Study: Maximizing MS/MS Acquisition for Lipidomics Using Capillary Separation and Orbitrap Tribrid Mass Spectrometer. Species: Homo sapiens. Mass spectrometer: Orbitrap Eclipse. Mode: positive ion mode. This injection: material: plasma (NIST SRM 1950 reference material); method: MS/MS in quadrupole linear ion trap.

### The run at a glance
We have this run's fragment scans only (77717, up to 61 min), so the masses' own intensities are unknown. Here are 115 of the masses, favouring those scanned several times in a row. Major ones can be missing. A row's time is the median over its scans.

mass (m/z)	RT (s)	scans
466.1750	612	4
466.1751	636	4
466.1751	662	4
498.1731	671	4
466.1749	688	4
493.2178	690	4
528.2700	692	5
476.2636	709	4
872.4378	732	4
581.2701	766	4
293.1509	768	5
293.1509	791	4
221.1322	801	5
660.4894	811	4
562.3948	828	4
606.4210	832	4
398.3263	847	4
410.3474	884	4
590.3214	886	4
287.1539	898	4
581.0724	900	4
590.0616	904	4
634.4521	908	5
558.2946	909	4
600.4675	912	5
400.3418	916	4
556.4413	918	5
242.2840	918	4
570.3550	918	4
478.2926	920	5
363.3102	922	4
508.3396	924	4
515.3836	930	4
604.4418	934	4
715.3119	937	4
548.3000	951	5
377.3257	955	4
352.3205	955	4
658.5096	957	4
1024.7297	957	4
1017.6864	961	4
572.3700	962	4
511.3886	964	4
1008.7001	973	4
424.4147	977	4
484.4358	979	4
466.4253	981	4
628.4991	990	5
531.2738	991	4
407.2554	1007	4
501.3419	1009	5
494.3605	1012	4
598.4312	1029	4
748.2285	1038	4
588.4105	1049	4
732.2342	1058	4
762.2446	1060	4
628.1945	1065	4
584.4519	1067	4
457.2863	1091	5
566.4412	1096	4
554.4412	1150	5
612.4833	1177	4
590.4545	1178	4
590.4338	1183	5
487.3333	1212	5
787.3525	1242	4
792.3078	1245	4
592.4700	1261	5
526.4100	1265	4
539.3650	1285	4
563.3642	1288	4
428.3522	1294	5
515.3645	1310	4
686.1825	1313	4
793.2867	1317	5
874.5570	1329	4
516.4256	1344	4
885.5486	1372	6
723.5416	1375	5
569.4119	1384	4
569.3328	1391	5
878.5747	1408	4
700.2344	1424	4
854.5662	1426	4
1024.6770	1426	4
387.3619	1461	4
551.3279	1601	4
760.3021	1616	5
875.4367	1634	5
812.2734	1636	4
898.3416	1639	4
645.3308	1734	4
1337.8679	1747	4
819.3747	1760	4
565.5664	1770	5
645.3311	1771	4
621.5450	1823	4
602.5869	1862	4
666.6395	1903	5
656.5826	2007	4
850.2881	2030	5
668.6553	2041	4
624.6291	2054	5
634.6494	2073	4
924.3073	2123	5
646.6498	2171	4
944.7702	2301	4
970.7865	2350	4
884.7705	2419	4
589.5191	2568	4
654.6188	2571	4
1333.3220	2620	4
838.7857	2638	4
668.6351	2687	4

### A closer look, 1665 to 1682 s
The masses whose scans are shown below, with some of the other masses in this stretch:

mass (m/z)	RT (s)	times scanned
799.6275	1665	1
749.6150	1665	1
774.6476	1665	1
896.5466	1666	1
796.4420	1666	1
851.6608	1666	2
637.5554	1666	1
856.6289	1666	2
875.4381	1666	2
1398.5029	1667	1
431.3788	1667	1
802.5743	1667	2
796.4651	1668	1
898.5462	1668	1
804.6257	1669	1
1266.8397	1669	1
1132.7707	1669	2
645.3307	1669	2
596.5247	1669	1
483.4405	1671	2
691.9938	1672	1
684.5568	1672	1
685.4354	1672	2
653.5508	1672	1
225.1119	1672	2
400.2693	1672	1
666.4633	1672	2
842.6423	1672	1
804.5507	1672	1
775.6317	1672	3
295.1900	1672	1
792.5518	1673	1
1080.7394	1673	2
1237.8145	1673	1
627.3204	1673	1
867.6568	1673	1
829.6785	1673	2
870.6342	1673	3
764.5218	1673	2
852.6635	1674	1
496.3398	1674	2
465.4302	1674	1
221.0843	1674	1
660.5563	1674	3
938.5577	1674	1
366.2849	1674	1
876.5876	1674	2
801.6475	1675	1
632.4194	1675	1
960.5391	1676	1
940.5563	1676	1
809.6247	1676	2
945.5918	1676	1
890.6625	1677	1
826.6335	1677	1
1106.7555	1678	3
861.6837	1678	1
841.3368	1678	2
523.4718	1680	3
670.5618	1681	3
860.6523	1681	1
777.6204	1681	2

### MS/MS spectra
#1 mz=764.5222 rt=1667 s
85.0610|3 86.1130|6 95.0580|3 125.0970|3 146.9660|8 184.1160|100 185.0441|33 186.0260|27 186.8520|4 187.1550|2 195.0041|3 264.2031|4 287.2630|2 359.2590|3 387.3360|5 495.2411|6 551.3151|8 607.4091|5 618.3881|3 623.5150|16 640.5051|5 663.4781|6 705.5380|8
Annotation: Tentative composition C43H75NO8P+. Much of the strong signal is not assigned to this ion.

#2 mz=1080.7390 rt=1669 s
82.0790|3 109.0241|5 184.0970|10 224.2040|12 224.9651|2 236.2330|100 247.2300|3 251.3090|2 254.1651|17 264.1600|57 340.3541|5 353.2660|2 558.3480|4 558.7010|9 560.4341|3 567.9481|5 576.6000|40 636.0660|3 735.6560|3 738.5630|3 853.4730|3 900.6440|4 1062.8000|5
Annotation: Tentative composition C56H106NO18+. A better scan would help confirm this. Much of the strong signal is not assigned to this ion.

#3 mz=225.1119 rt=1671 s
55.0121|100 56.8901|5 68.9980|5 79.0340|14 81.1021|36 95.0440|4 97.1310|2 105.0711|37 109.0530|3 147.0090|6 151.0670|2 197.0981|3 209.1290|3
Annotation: Composition C12H17O4+; not identified further. A better scan would help confirm this.

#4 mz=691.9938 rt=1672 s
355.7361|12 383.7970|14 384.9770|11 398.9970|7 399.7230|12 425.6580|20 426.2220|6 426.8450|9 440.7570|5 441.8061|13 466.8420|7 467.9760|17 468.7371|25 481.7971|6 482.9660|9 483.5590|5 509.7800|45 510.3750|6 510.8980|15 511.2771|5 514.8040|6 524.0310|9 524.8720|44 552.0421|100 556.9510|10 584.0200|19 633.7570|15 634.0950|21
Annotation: Likely inorganic or metal-containing ion. Estimated probability 0.65.

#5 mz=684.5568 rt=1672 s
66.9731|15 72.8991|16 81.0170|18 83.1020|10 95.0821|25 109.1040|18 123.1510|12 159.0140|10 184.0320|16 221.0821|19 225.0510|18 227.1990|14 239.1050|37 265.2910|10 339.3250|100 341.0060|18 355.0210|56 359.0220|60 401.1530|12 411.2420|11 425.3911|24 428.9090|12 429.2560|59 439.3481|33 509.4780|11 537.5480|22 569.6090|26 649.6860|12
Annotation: Tentative composition C43H74NO5+.

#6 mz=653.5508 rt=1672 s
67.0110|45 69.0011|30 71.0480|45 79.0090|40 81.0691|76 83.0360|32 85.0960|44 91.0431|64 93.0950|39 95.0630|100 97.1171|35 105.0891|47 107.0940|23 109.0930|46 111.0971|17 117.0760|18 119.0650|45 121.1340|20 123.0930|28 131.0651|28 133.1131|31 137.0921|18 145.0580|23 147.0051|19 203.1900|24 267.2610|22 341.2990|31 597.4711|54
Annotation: Unknown.

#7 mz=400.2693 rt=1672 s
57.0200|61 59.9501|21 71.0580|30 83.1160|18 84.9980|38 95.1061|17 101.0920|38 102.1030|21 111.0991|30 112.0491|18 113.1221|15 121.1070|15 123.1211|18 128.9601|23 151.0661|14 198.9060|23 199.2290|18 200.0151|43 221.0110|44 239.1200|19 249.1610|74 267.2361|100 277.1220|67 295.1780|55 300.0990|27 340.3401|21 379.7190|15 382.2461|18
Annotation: Tentative composition C21H38NO6+. Much of the strong signal is not assigned to this ion.

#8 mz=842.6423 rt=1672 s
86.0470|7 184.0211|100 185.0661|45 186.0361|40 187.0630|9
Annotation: Tentative composition C47H90N2O8P+. The selected precursor is its M+1 isotope peak.

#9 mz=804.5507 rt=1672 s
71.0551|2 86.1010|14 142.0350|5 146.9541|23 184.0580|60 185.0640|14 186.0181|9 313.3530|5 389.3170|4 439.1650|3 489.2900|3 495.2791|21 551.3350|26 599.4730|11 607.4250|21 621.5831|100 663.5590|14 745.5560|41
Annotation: Tentative composition C46H79NO8P+. A better scan would help confirm this.

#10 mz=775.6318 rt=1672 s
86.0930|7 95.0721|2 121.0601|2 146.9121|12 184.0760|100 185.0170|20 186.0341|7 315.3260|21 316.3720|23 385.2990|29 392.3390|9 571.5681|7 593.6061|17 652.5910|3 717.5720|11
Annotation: Tentative composition C43H88N2O7P+. Estimated probability 0.79.
Peak formulas, by exact mass: 315.3260 C20H43O2+ | 184.0760 C12H10NO+

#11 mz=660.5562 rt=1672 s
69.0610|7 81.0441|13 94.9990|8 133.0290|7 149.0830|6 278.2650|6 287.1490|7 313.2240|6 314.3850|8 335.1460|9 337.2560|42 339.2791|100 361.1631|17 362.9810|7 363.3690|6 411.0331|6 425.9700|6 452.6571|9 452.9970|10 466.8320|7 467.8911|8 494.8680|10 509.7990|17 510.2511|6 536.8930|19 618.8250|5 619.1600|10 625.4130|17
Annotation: Tentative composition C41H74NO5+. Much of the strong signal is not assigned to this ion.

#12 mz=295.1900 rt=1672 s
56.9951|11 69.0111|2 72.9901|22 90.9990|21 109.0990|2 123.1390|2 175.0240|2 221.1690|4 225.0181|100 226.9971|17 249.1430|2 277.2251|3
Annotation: Likely siloxane background ion. A better scan would help confirm this. Estimated probability 0.93.

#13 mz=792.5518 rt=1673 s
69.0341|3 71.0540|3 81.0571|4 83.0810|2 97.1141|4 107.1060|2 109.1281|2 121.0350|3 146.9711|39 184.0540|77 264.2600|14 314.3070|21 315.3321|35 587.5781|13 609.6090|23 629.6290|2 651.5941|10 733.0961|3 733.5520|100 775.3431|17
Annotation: Tentative composition C45H79NO8P+. A better scan would help confirm this.

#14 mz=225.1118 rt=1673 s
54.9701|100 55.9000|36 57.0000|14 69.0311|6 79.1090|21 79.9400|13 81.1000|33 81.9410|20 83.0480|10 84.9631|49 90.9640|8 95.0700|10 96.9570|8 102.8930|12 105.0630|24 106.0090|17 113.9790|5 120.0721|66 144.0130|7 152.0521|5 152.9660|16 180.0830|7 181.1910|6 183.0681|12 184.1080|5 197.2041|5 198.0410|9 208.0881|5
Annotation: Composition C12H17O4+; not identified further. A better scan would help confirm this. Much of the strong signal is not assigned to this ion.

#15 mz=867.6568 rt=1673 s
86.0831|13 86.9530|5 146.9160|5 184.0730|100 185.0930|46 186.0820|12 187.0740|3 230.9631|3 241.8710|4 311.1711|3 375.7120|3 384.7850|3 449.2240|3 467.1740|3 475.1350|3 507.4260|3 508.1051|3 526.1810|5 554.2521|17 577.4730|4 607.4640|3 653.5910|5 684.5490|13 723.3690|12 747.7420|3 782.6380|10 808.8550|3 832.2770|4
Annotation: Tentative composition C49H92N2O8P+.
Peak formulas, by exact mass: 782.6380 C46H89NO6P+ | 577.4730 C36H66O3P+ | 185.0930 C6H18O4P+ | 184.0730 C5H15NO4P+

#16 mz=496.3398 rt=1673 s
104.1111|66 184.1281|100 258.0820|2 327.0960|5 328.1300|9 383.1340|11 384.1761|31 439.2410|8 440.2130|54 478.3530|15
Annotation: Tentative composition C24H51NO7P+. Much of the strong signal is not assigned to this ion.

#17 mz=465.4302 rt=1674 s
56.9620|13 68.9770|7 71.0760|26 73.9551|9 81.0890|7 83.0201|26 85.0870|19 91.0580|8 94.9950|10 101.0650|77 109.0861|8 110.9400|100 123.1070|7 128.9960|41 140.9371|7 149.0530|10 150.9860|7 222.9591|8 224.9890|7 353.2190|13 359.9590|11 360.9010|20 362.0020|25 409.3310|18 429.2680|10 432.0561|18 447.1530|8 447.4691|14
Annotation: Tentative composition C30H57O3+. Another ion of the same compound would help confirm this. Much of the strong signal is not assigned to this ion.

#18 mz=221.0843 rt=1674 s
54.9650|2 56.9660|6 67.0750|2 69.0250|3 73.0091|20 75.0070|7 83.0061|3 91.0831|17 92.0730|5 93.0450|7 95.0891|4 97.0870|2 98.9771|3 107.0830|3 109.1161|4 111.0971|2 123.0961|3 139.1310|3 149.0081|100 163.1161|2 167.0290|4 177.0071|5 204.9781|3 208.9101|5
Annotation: Unknown.

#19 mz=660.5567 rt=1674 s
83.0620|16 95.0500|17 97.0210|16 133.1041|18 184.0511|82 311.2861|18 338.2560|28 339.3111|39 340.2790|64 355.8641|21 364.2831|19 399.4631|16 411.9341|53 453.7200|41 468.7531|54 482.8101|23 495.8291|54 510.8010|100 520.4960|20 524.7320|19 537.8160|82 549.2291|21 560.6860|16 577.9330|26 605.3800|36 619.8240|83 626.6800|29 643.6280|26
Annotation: Tentative composition C41H74NO5+. Much of the strong signal is not assigned to this ion.

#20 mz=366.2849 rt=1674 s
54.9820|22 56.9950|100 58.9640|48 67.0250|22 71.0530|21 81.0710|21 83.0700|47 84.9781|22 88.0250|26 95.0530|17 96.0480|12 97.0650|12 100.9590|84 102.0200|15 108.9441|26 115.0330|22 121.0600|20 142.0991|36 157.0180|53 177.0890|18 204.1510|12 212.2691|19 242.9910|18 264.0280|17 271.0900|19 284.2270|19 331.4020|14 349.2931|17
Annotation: Unknown.

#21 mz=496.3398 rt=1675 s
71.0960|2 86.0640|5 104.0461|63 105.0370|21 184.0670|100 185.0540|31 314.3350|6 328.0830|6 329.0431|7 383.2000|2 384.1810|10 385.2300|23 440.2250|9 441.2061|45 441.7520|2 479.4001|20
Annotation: Tentative composition C24H51NO7P+. Much of the strong signal is not assigned to this ion.

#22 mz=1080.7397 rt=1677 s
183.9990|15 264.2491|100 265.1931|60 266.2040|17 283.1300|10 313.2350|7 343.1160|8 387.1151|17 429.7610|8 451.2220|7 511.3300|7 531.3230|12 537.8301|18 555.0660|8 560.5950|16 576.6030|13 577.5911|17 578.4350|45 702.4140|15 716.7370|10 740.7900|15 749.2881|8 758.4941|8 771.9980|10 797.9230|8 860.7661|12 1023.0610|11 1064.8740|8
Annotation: Tentative composition C56H106NO18+. A better scan would help confirm this. Much of the strong signal is not assigned to this ion.

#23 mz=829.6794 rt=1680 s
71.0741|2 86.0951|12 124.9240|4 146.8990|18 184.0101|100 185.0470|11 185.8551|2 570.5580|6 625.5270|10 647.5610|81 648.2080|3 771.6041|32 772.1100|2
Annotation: Tentative composition C47H94N2O7P+.

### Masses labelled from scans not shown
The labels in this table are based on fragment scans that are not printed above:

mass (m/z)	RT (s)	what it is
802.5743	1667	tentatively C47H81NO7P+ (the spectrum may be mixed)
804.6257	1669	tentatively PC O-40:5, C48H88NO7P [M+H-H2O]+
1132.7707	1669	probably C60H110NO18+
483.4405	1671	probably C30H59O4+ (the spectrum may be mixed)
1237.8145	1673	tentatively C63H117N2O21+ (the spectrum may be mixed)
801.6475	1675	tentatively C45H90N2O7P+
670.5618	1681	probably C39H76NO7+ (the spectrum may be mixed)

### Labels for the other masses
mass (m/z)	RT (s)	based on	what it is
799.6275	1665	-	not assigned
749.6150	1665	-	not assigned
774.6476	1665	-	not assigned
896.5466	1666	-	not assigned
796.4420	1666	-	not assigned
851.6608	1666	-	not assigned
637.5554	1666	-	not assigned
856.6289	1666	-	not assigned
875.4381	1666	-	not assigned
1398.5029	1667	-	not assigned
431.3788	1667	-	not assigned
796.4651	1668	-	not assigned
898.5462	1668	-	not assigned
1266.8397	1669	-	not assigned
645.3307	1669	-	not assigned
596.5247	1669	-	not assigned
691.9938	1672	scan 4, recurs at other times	probably an inorganic or metal-containing ion (perhaps background, or a peak's tail)
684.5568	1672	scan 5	tentatively C43H74NO5+
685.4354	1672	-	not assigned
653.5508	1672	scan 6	not assigned
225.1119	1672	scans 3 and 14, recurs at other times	probably C12H17O4+ (perhaps background, or a peak's tail)
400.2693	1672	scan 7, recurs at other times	tentatively C21H38NO6+ (the spectrum may be mixed) (perhaps background, or a peak's tail)
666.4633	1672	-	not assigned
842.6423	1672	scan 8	perhaps an isotope peak of C47H90N2O8P+
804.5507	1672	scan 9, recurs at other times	tentatively C46H79NO8P+ (perhaps background, or a peak's tail)
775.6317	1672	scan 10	tentatively C43H88N2O7P+
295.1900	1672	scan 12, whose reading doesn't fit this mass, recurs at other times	not assigned (perhaps background, or a peak's tail)
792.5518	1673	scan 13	tentatively C45H79NO8P+
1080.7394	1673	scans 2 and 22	tentatively C56H106NO18+ (the spectrum may be mixed)
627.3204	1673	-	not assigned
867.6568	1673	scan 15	tentatively C49H92N2O8P+
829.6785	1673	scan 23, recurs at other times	tentatively C47H94N2O7P+ (perhaps background, or a peak's tail)
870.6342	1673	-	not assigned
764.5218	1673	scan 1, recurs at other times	tentatively C43H75NO8P+ (the spectrum may be mixed) (perhaps background, or a peak's tail)
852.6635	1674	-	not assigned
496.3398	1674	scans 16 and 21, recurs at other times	tentatively C24H51NO7P+ (the spectrum may be mixed) (perhaps background, or a peak's tail)
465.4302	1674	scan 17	tentatively C30H57O3+ (the spectrum may be mixed)
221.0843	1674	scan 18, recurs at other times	not assigned (perhaps background, or a peak's tail)
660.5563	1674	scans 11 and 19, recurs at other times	tentatively C41H74NO5+ (the spectrum may be mixed) (perhaps background, or a peak's tail)
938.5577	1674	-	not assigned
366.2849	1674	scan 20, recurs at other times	not assigned (perhaps background, or a peak's tail)
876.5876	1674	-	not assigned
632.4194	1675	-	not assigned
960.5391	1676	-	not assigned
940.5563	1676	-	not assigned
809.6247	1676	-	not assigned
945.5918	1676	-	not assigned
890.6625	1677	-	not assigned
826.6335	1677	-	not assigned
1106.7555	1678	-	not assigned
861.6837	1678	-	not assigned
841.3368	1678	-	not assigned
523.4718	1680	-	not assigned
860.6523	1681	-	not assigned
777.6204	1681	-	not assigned